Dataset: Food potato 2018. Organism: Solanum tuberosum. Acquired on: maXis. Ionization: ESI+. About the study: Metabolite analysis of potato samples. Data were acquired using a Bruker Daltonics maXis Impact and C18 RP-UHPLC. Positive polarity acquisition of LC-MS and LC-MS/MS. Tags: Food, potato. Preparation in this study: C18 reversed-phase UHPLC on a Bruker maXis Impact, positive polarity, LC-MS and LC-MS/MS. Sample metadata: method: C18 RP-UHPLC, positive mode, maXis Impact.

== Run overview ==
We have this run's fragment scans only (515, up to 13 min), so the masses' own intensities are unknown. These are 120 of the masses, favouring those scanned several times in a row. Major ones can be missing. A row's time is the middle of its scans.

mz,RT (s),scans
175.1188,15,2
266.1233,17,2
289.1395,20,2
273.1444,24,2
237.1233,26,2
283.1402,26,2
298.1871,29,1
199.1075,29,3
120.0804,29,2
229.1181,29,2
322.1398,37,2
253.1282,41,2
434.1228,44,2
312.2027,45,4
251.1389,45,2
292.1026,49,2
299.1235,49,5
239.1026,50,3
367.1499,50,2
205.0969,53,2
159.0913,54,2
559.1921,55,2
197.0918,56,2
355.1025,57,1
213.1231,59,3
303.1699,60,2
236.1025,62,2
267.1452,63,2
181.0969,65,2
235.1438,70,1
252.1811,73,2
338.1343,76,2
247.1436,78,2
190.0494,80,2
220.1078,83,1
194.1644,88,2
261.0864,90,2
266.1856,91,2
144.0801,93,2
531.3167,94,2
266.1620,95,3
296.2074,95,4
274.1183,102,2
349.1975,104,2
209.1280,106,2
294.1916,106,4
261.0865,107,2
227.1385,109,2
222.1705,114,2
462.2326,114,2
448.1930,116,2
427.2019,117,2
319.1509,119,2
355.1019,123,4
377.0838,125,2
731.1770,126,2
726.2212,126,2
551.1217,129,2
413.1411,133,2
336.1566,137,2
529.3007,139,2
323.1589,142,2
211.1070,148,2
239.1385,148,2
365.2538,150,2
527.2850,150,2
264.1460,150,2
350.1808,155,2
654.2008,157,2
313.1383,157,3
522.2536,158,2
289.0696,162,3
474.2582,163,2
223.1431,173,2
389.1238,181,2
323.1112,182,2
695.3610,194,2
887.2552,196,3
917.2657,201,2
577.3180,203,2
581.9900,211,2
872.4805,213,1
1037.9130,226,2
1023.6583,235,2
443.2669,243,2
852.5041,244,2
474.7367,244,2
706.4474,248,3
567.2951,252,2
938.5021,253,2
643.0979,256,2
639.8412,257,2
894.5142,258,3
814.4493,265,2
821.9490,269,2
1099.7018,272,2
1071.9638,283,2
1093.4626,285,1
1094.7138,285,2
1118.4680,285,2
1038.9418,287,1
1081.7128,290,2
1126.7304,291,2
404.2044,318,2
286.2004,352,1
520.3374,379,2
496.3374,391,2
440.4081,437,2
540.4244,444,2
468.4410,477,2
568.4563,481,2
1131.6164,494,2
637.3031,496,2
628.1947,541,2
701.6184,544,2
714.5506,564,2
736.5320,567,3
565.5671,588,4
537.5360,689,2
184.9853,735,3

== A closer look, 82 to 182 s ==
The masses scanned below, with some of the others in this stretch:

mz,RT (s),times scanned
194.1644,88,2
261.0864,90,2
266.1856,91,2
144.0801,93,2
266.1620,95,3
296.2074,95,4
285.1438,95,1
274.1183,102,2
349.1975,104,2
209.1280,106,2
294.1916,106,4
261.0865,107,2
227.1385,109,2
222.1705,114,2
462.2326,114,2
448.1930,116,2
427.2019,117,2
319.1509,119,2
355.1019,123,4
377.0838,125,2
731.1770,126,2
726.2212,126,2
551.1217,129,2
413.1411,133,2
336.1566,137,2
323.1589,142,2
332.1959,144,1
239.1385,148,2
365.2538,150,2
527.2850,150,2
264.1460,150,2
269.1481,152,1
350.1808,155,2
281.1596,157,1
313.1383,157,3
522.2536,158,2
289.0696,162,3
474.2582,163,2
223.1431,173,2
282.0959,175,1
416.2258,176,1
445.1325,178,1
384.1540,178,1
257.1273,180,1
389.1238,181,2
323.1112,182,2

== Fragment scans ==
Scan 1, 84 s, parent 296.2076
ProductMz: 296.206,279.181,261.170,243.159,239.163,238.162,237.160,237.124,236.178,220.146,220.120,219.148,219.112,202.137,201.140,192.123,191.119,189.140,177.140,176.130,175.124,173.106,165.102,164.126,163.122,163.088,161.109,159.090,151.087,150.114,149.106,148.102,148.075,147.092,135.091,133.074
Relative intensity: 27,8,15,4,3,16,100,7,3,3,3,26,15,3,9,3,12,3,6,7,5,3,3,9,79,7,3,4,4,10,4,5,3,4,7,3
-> Neutral losses: H2O + NH3 to 261.170.

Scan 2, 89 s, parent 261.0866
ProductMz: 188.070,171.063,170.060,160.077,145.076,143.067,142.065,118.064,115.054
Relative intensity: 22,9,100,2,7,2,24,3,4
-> Tentatively O=C(O)C1Cc2c([nH]c3ccccc23)C(C(=O)O)N1 (C13H12N2O4, [M+H]+).
Annotated peaks:
m/z 115.054 C9H7+ (loss of C4H6N2O4)
m/z 142.065 C10H8N+ (loss of C3H5NO4)
m/z 145.076 C9H9N2+ (loss of C4H4O4)
m/z 170.060 C11H8NO+ (loss of C2H5NO3)
m/z 188.070 C11H10NO2+ (loss of C2H3NO2)
Chance of each structure for C13H12N2O4 [M+H]+:
O=C(O)C1Cc2c([nH]c3ccccc23)C(C(=O)O)N1 (59%)
not listed (41%)

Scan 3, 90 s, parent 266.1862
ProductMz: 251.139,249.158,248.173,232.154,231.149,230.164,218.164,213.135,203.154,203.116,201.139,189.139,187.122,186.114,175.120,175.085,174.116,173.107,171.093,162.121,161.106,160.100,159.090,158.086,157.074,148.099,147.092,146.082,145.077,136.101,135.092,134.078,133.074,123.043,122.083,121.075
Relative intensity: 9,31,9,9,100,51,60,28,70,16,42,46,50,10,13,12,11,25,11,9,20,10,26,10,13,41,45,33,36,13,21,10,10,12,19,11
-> Ion formula probably C14H24N3O2+.
Annotated peaks:
m/z 121.075 C7H9N2+ (loss of C7H15NO2)
m/z 123.043 C7H7O2+ (loss of C7H17N3)
m/z 133.074 C8H9N2+ (loss of C6H15NO2)
m/z 135.092 C8H11N2+ (loss of C6H13NO2)
m/z 145.077 C9H9N2+
m/z 147.092 C9H11N2+ (loss of C5H13NO2)
m/z 161.106 C10H13N2+ (loss of C4H11NO2)
m/z 173.107 C11H13N2+
m/z 187.122 C12H15N2+
m/z 189.139 C12H17N2+ (loss of C2H7NO2)
m/z 201.139 C13H17N2+
m/z 203.116 C12H15N2O+
m/z 203.154 C13H19N2+ (loss of CH5NO2)
m/z 218.164 C13H20N3+ (loss of CH4O2)
m/z 230.164 C14H20N3+ (loss of 2 H2O)
m/z 231.149 C14H19N2O+ (loss of H2O + NH3)
m/z 248.173 C14H22N3O+ (loss of H2O)
m/z 249.158 C14H21N2O2+ (loss of NH3)

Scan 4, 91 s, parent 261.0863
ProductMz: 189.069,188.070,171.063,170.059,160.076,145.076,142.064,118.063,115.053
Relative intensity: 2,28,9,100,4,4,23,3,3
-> Tentatively O=C(O)C1Cc2c([nH]c3ccccc23)C(C(=O)O)N1 (C13H12N2O4, [M+H]+).
Annotated peaks:
m/z 142.064 C10H8N+ (loss of C3H5NO4)
m/z 170.059 C11H8NO+ (loss of C2H5NO3)
m/z 188.070 C11H10NO2+ (loss of C2H3NO2)
Chance of each structure for C13H12N2O4 [M+H]+:
O=C(O)C1Cc2c([nH]c3ccccc23)C(C(=O)O)N1 (59%)
not listed (41%)

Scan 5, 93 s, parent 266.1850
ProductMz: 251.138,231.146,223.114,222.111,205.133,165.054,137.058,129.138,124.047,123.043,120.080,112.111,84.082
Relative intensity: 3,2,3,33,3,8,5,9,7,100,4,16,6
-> Ion formula probably C14H24N3O2+. This ion alone may not settle the call.
Annotated peaks:
m/z 84.082 C5H10N+ (loss of C9H14N2O2)
m/z 112.111 C7H14N+ (loss of C7H10N2O2)
m/z 120.080 C8H10N+ (loss of C6H14N2O2)
m/z 123.043 C7H7O2+ (loss of C7H17N3)
m/z 129.138 C7H17N2+ (loss of C7H7NO2)

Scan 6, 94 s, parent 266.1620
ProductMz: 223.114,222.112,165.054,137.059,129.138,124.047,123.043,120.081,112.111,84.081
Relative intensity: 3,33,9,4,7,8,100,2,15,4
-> Small ions: 129.138 C7H17N2+, 112.111 C7H14N+.

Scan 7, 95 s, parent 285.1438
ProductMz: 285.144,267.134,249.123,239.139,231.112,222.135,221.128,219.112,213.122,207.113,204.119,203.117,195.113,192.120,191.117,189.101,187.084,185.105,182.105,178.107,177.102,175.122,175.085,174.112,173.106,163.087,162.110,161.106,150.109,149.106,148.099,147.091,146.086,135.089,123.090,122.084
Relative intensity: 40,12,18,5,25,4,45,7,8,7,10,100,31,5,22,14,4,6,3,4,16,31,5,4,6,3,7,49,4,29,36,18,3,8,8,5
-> C13H21N2O5+; most likely C13H20N2O5 as [M+H]+. No structure assigned.
Annotated peaks:
m/z 123.090 C7H11N2+ (loss of C6H10O5)
m/z 147.091 C9H11N2+ (loss of C4H10O5)
m/z 149.106 C9H13N2+ (loss of C4H8O5)
m/z 161.106 C10H13N2+ (loss of C3H8O5)
m/z 173.106 C11H13N2+
m/z 175.085 C10H11N2O+
m/z 175.122 C11H15N2+ (loss of C2H6O5)
m/z 177.102 C10H13N2O+ (loss of C3H8O4)
m/z 185.105 C12H13N2+
m/z 189.101 C11H13N2O+
m/z 191.117 C11H15N2O+ (loss of C2H6O4)
m/z 195.113 C10H15N2O2+ (loss of C3H6O3)
m/z 203.117 C12H15N2O+
m/z 207.113 C11H15N2O2+ (loss of C2H6O3)
m/z 213.122 C10H17N2O3+ (loss of C3H4O2)
m/z 219.112 C12H15N2O2+
m/z 221.128 C12H17N2O2+ (loss of CH2O2 + H2O)
m/z 231.112 C13H15N2O2+ (loss of 3 H2O)
m/z 239.139 C12H19N2O3+ (loss of CH2O2)
m/z 249.123 C13H17N2O3+ (loss of 2 H2O)
m/z 267.134 C13H19N2O4+ (loss of H2O)
m/z 285.144 precursor

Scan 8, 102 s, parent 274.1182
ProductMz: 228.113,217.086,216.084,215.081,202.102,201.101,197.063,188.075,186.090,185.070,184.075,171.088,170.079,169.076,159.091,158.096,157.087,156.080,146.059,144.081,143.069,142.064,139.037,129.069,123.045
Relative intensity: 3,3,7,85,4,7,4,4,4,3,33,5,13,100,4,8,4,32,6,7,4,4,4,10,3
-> C14H16N3O3+ fits the precursor's mass; [M+H]+ of C14H15N3O3. Structure not assigned.
Annotated peaks:
m/z 129.069 C10H9+ (loss of C4H7N3O3)
m/z 144.081 C10H10N+ (loss of C4H6N2O3)
m/z 146.059 C9H8NO+ (loss of C5H8N2O2)
m/z 156.080 C11H10N+ (loss of C3H6N2O3)
m/z 158.096 C11H12N+ (loss of C3H4N2O3)
m/z 159.091 C10H11N2+ (loss of C4H5NO3)
m/z 169.076 C11H9N2+ (loss of C3H7NO3)
m/z 184.075 C12H10NO+ (loss of C2H6N2O2)
m/z 201.101 C12H13N2O+ (loss of C2H3NO2)
m/z 215.081 C12H11N2O2+ (loss of C2H5NO)

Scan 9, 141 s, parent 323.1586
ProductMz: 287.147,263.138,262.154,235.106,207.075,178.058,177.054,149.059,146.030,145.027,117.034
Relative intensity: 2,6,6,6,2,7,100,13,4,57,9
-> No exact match. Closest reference: Feruloylputrescine, COc1cc(C=CC(=O)NCCCCN)ccc1O ([M+H]+ 265.1547), shifted by +58.0055 (+C2H2O2). Likely C16H22N2O5, observed as [M+H]+. The link is tentative.
Annotated peaks:
m/z 117.034 C8H5O+
m/z 145.027 C9H5O2+ (loss of C7H18N2O3)
m/z 149.059 C9H9O2+ (loss of C7H14N2O3)
m/z 177.054 C10H9O3+ (loss of C6H14N2O2)

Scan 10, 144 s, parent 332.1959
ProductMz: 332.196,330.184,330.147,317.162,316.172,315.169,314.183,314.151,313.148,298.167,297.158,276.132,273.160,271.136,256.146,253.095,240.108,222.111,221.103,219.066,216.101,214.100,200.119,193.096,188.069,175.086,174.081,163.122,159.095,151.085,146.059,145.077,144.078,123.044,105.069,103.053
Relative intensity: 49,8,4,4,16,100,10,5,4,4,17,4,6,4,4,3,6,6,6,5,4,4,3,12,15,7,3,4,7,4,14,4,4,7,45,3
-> The ion is C18H26N3O3+.
Annotated peaks:
m/z 105.069 C8H9+
m/z 123.044 C7H7O2+
m/z 146.059 C9H8NO+ (loss of C9H18N2O2)
m/z 163.122 C10H15N2+ (loss of C8H11NO3)
m/z 175.086 C10H11N2O+ (loss of C8H15NO2)
m/z 188.069 C11H10NO2+ (loss of C7H16N2O)
m/z 193.096 C10H13N2O2+ (loss of C8H13NO)
m/z 216.101 C13H14NO2+ (loss of C5H12N2O)
m/z 222.111 C12H16NO3+ (loss of C6H10N2)
m/z 273.160 C16H21N2O2+ (loss of C2H5NO)
m/z 276.132 C14H18N3O3+ (loss of C4H8)
m/z 297.158 C18H21N2O2+ (loss of H2O + NH3)
m/z 314.183 C18H24N3O2+ (loss of H2O)
m/z 315.169 C18H23N2O3+ (loss of NH3)
m/z 332.196 precursor

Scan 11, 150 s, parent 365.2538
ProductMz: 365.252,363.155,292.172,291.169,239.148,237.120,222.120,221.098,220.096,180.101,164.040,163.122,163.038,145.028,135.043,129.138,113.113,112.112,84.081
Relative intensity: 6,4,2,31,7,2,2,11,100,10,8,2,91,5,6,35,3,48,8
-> C19H33N4O3+; most likely C19H32N4O3 as [M+H]+. No structure assigned.
Annotated peaks:
m/z 84.081 C5H10N+
m/z 112.112 C7H14N+
m/z 129.138 C7H17N2+
m/z 135.043 C8H7O2+
m/z 145.028 C9H5O2+
m/z 163.038 C9H7O3+
m/z 180.101 C10H14NO2+ (loss of C9H19N3O)
m/z 220.096 C12H14NO3+ (loss of C7H19N3)
m/z 239.148 C11H19N4O2+ (loss of C8H14O)
m/z 291.169 C16H23N2O3+ (loss of C3H10N2)
m/z 365.252 precursor
Chance of each structure for C19H32N4O3 [M+H]+:
COC(=O)c1ccc(C(=O)NCCCNCCCCNCCCN)cc1 (21%)
NCCCNCCCCNCCCNC(=O)C=Cc1ccc(O)c(O)c1 (in silico) (15%)
not listed (64%)

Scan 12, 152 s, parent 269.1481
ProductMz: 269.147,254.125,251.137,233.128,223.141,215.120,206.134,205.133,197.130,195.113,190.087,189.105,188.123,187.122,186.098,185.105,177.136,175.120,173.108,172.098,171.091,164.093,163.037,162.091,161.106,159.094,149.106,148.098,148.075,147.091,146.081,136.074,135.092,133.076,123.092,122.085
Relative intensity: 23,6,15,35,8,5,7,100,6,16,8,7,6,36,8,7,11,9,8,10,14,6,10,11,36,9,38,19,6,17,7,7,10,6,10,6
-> C13H21N2O4+; most likely C13H20N2O4 as [M+H]+. No structure assigned.
Annotated peaks:
m/z 123.092 C7H11N2+ (loss of C6H10O4)
m/z 133.076 C8H9N2+ (loss of C5H12O4)
m/z 135.092 C8H11N2+ (loss of C5H10O4)
m/z 146.081 C6H12NO3+ (loss of C7H9NO)
m/z 147.091 C9H11N2+ (loss of C4H10O4)
m/z 148.075 C9H10NO+ (loss of C4H11NO3)
m/z 149.106 C9H13N2+ (loss of C4H8O4)
m/z 161.106 C10H13N2+ (loss of C3H8O4)
m/z 162.091 C10H12NO+ (loss of C3H9NO3)
m/z 171.091 C11H11N2+
m/z 173.108 C11H13N2+
m/z 185.105 C12H13N2+
m/z 187.122 C12H15N2+
m/z 190.087 C11H12NO2+
m/z 195.113 C10H15N2O2+ (loss of C3H6O2)
m/z 205.133 C12H17N2O+ (loss of CH2O2 + H2O)
m/z 233.128 C13H17N2O2+ (loss of 2 H2O)
m/z 251.137 C13H19N2O3+ (loss of H2O)
m/z 269.147 precursor

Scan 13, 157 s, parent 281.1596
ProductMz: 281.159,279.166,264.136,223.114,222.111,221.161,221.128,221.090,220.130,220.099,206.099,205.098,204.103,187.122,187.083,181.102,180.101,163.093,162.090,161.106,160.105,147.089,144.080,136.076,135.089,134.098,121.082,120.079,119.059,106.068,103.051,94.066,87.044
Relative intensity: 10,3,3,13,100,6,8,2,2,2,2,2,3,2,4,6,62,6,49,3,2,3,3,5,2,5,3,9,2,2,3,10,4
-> Level 4: C13H20N4O3 | [M+H]+.
Annotated peaks:
m/z 94.066 C6H8N+ (loss of C7H13N3O3)
m/z 120.079 C8H10N+ (loss of C5H11N3O3)
m/z 136.076 C8H10NO+ (loss of C5H11N3O2)
m/z 162.090 C10H12NO+ (loss of C3H9N3O2)
m/z 180.101 C10H14NO2+ (loss of C3H7N3O)
m/z 221.128 C12H17N2O2+ (loss of CH4N2O)
m/z 222.111 C12H16NO3+ (loss of CH5N3)
m/z 281.159 precursor

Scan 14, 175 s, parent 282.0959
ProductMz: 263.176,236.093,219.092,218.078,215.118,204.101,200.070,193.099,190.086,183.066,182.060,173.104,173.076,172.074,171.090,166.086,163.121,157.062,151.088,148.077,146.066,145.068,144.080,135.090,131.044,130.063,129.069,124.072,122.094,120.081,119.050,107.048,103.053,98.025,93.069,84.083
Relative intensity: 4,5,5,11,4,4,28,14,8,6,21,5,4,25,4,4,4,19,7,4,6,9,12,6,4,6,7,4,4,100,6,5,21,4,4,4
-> C13H16NO6+; most likely C13H15NO6 as [M+H]+. No structure assigned. Likely class: Carboxylic acids and derivatives.
Annotated peaks:
m/z 103.053 C8H7+ (loss of C5H9NO6)
m/z 107.048 C7H7O+ (loss of C6H9NO5)
m/z 119.050 C8H7O+ (loss of C5H9NO5)
m/z 120.081 C8H10N+ (loss of C5H6O6)
m/z 129.069 C10H9+ (loss of C3H7NO6)
m/z 130.063 C9H8N+ (loss of C4H8O6)
m/z 144.080 C10H10N+ (loss of C3H6O6)
m/z 172.074 C11H10NO+ (loss of C2H6O5)
m/z 182.060 C12H8NO+
m/z 190.086 C11H12NO2+ (loss of C2H4O4)
m/z 200.070 C12H10NO2+
m/z 236.093 C12H14NO4+ (loss of CH2O2)
Chance of each structure for C13H15NO6 [M+H]+:
O=C(O)CC(O)C(=O)NC(Cc1ccccc1)C(=O)O (in silico) (13%)
O=C(CC(O)C(=O)O)NC(Cc1ccccc1)C(=O)O (in silico) (7%)
not listed (80%)

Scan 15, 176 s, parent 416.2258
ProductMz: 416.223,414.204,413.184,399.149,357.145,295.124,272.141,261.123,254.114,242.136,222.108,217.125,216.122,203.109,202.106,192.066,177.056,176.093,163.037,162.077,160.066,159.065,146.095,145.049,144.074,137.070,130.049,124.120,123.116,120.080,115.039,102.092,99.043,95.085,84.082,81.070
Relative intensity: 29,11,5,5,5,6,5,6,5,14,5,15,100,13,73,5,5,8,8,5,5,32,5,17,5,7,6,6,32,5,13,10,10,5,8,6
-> C20H34NO8+; most likely C20H33NO8 as [M+H]+. No structure assigned.
Annotated peaks:
m/z 81.070 C6H9+
m/z 95.085 C7H11+
m/z 99.043 C5H7O2+
m/z 102.092 C5H12NO+
m/z 115.039 C5H7O3+
m/z 120.080 C8H10N+
m/z 123.116 C9H15+
m/z 130.049 C5H8NO3+
m/z 145.049 C6H9O4+
m/z 146.095 C10H12N+
m/z 159.065 C7H11O4+
m/z 163.037 C9H7O3+
m/z 192.066 C10H10NO3+
m/z 202.106 C9H16NO4+
m/z 216.122 C10H18NO4+
m/z 242.136 C12H20NO4+ (loss of C8H14O4)
m/z 416.223 precursor
Chance of each structure for C20H33NO8 [M+H]+:
COC(=O)CCC(=O)OCCN1C(C)(C)CC(OC(=O)CCC(=O)O)CC1(C)C (in silico) (17%)
not listed (83%)

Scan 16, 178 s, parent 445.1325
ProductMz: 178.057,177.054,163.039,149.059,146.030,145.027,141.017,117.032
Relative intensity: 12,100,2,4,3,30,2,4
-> C19H25O12+; most likely C19H24O12 as [M+H]+. No structure assigned. Likely class: Organooxygen compounds.
Annotated peaks:
m/z 117.032 C8H5O+
m/z 145.027 C9H5O2+
m/z 177.054 C10H9O3+

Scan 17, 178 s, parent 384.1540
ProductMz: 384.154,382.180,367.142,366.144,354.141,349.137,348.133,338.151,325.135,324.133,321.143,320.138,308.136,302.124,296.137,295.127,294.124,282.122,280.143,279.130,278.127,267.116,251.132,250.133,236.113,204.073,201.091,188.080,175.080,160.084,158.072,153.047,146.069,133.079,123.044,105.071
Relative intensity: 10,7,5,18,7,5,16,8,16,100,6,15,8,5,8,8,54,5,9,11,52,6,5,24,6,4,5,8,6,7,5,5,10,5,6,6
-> Ion formula probably C20H22N3O5+.
Annotated peaks:
m/z 105.071 C8H9+
m/z 123.044 C7H7O2+
m/z 188.080 C10H10N3O+ (loss of C10H12O4)
m/z 201.091 C13H13O2+ (loss of C7H9N3O3)
m/z 250.133 C16H16N3+ (loss of C4H6O5)
m/z 278.127 C17H16N3O+ (loss of C3H6O4)
m/z 280.143 C17H18N3O+ (loss of C3H4O4)
m/z 282.122 C16H16N3O2+ (loss of C4H6O3)
m/z 294.124 C17H16N3O2+ (loss of C3H6O3)
m/z 296.137 C17H18N3O2+ (loss of C3H4O3)
m/z 308.136 C18H18N3O2+ (loss of C2H4O3)
m/z 320.138 C19H18N3O2+ (loss of CH2O2 + H2O)
m/z 324.133 C18H18N3O3+ (loss of C2H4O2)
m/z 338.151 C19H20N3O3+ (loss of CH2O2)
m/z 348.133 C20H18N3O3+ (loss of 2 H2O)
m/z 354.141 C19H20N3O4+ (loss of CH2O)
m/z 366.144 C20H20N3O4+ (loss of H2O)
m/z 384.154 precursor

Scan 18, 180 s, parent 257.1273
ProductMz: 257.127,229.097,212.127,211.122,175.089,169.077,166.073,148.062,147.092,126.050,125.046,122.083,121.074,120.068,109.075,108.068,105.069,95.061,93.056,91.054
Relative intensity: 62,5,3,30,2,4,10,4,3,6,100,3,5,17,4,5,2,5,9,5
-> The ion is C15H17N2O2+. Likely class: Carboxylic acids and derivatives.
Annotated peaks:
m/z 91.054 C7H7+ (loss of C8H10N2O2)
m/z 95.061 C5H7N2+ (loss of C10H10O2)
m/z 109.075 C6H9N2+ (loss of C9H8O2)
m/z 169.077 C11H9N2+ (loss of C4H8O2)
m/z 211.122 C14H15N2+ (loss of CH2O2)
m/z 229.097 C13H13N2O2+ (loss of C2H4)
m/z 257.127 precursor

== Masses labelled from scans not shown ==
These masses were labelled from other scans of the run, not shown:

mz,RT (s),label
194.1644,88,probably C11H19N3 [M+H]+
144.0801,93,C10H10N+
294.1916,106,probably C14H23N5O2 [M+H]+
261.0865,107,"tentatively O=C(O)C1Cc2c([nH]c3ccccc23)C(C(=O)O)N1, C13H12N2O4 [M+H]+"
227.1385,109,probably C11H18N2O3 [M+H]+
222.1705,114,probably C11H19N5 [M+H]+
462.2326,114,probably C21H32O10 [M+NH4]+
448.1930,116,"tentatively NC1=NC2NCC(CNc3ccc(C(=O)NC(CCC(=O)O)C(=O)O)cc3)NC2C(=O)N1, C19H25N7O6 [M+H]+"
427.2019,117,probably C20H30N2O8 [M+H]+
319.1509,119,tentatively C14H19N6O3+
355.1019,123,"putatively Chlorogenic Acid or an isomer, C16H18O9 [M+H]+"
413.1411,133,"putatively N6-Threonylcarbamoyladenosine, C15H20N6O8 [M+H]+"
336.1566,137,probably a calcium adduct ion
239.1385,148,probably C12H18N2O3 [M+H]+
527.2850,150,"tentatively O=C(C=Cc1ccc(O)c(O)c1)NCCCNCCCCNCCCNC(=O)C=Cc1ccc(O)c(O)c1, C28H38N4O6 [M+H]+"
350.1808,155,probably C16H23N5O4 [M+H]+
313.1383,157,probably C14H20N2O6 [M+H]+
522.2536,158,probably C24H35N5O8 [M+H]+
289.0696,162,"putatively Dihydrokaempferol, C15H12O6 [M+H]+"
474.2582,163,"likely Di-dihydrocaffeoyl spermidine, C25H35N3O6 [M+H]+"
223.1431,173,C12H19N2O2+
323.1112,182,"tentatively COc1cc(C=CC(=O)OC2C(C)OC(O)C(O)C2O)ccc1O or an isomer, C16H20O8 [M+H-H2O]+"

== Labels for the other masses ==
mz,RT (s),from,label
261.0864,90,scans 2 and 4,"tentatively O=C(O)C1Cc2c([nH]c3ccccc23)C(C(=O)O)N1, C13H12N2O4 [M+H]+"
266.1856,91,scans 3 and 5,tentatively C14H24N3O2+
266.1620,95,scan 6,unassigned
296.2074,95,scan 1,unassigned
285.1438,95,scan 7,probably C13H20N2O5 [M+H]+
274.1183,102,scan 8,probably C14H15N3O3 [M+H]+
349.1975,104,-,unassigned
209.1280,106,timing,probably [M+H-H2O]+ of the molecule that gives 227.1385 (C11H18N2O3)
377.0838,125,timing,probably [M+Na]+ of the molecule that gives 355.1019 (putatively Chlorogenic Acid or an isomer)
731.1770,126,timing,probably [2M+Na]+ of the molecule that gives 355.1019 (putatively Chlorogenic Acid or an isomer)
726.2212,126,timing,probably [2M+NH4]+ of the molecule that gives 355.1019 (putatively Chlorogenic Acid or an isomer)
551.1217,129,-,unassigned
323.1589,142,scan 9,probably C16H22N2O5 [M+H]+
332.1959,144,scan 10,C18H26N3O3+
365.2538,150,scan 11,probably C19H32N4O3 [M+H]+
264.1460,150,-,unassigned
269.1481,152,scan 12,probably C13H20N2O4 [M+H]+
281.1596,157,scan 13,probably C13H20N4O3 [M+H]+
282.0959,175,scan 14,probably C13H15NO6 [M+H]+
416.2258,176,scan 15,probably C20H33NO8 [M+H]+
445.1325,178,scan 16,probably C19H24O12 [M+H]+
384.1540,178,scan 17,tentatively C20H22N3O5+
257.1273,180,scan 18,C15H17N2O2+
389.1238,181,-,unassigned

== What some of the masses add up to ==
- At 109 s, 2 masses probably come from one molecule, C11H18N2O3: 227.1385 [M+H]+ and 209.1280 [M+H-H2O]+.
- At 123 s, 4 masses probably come from one molecule, putatively Chlorogenic Acid or an isomer (C16H18O9): 355.1019 [M+H]+, 377.0838 [M+Na]+, 731.1770 [2M+Na]+ and 726.2212 [2M+NH4]+.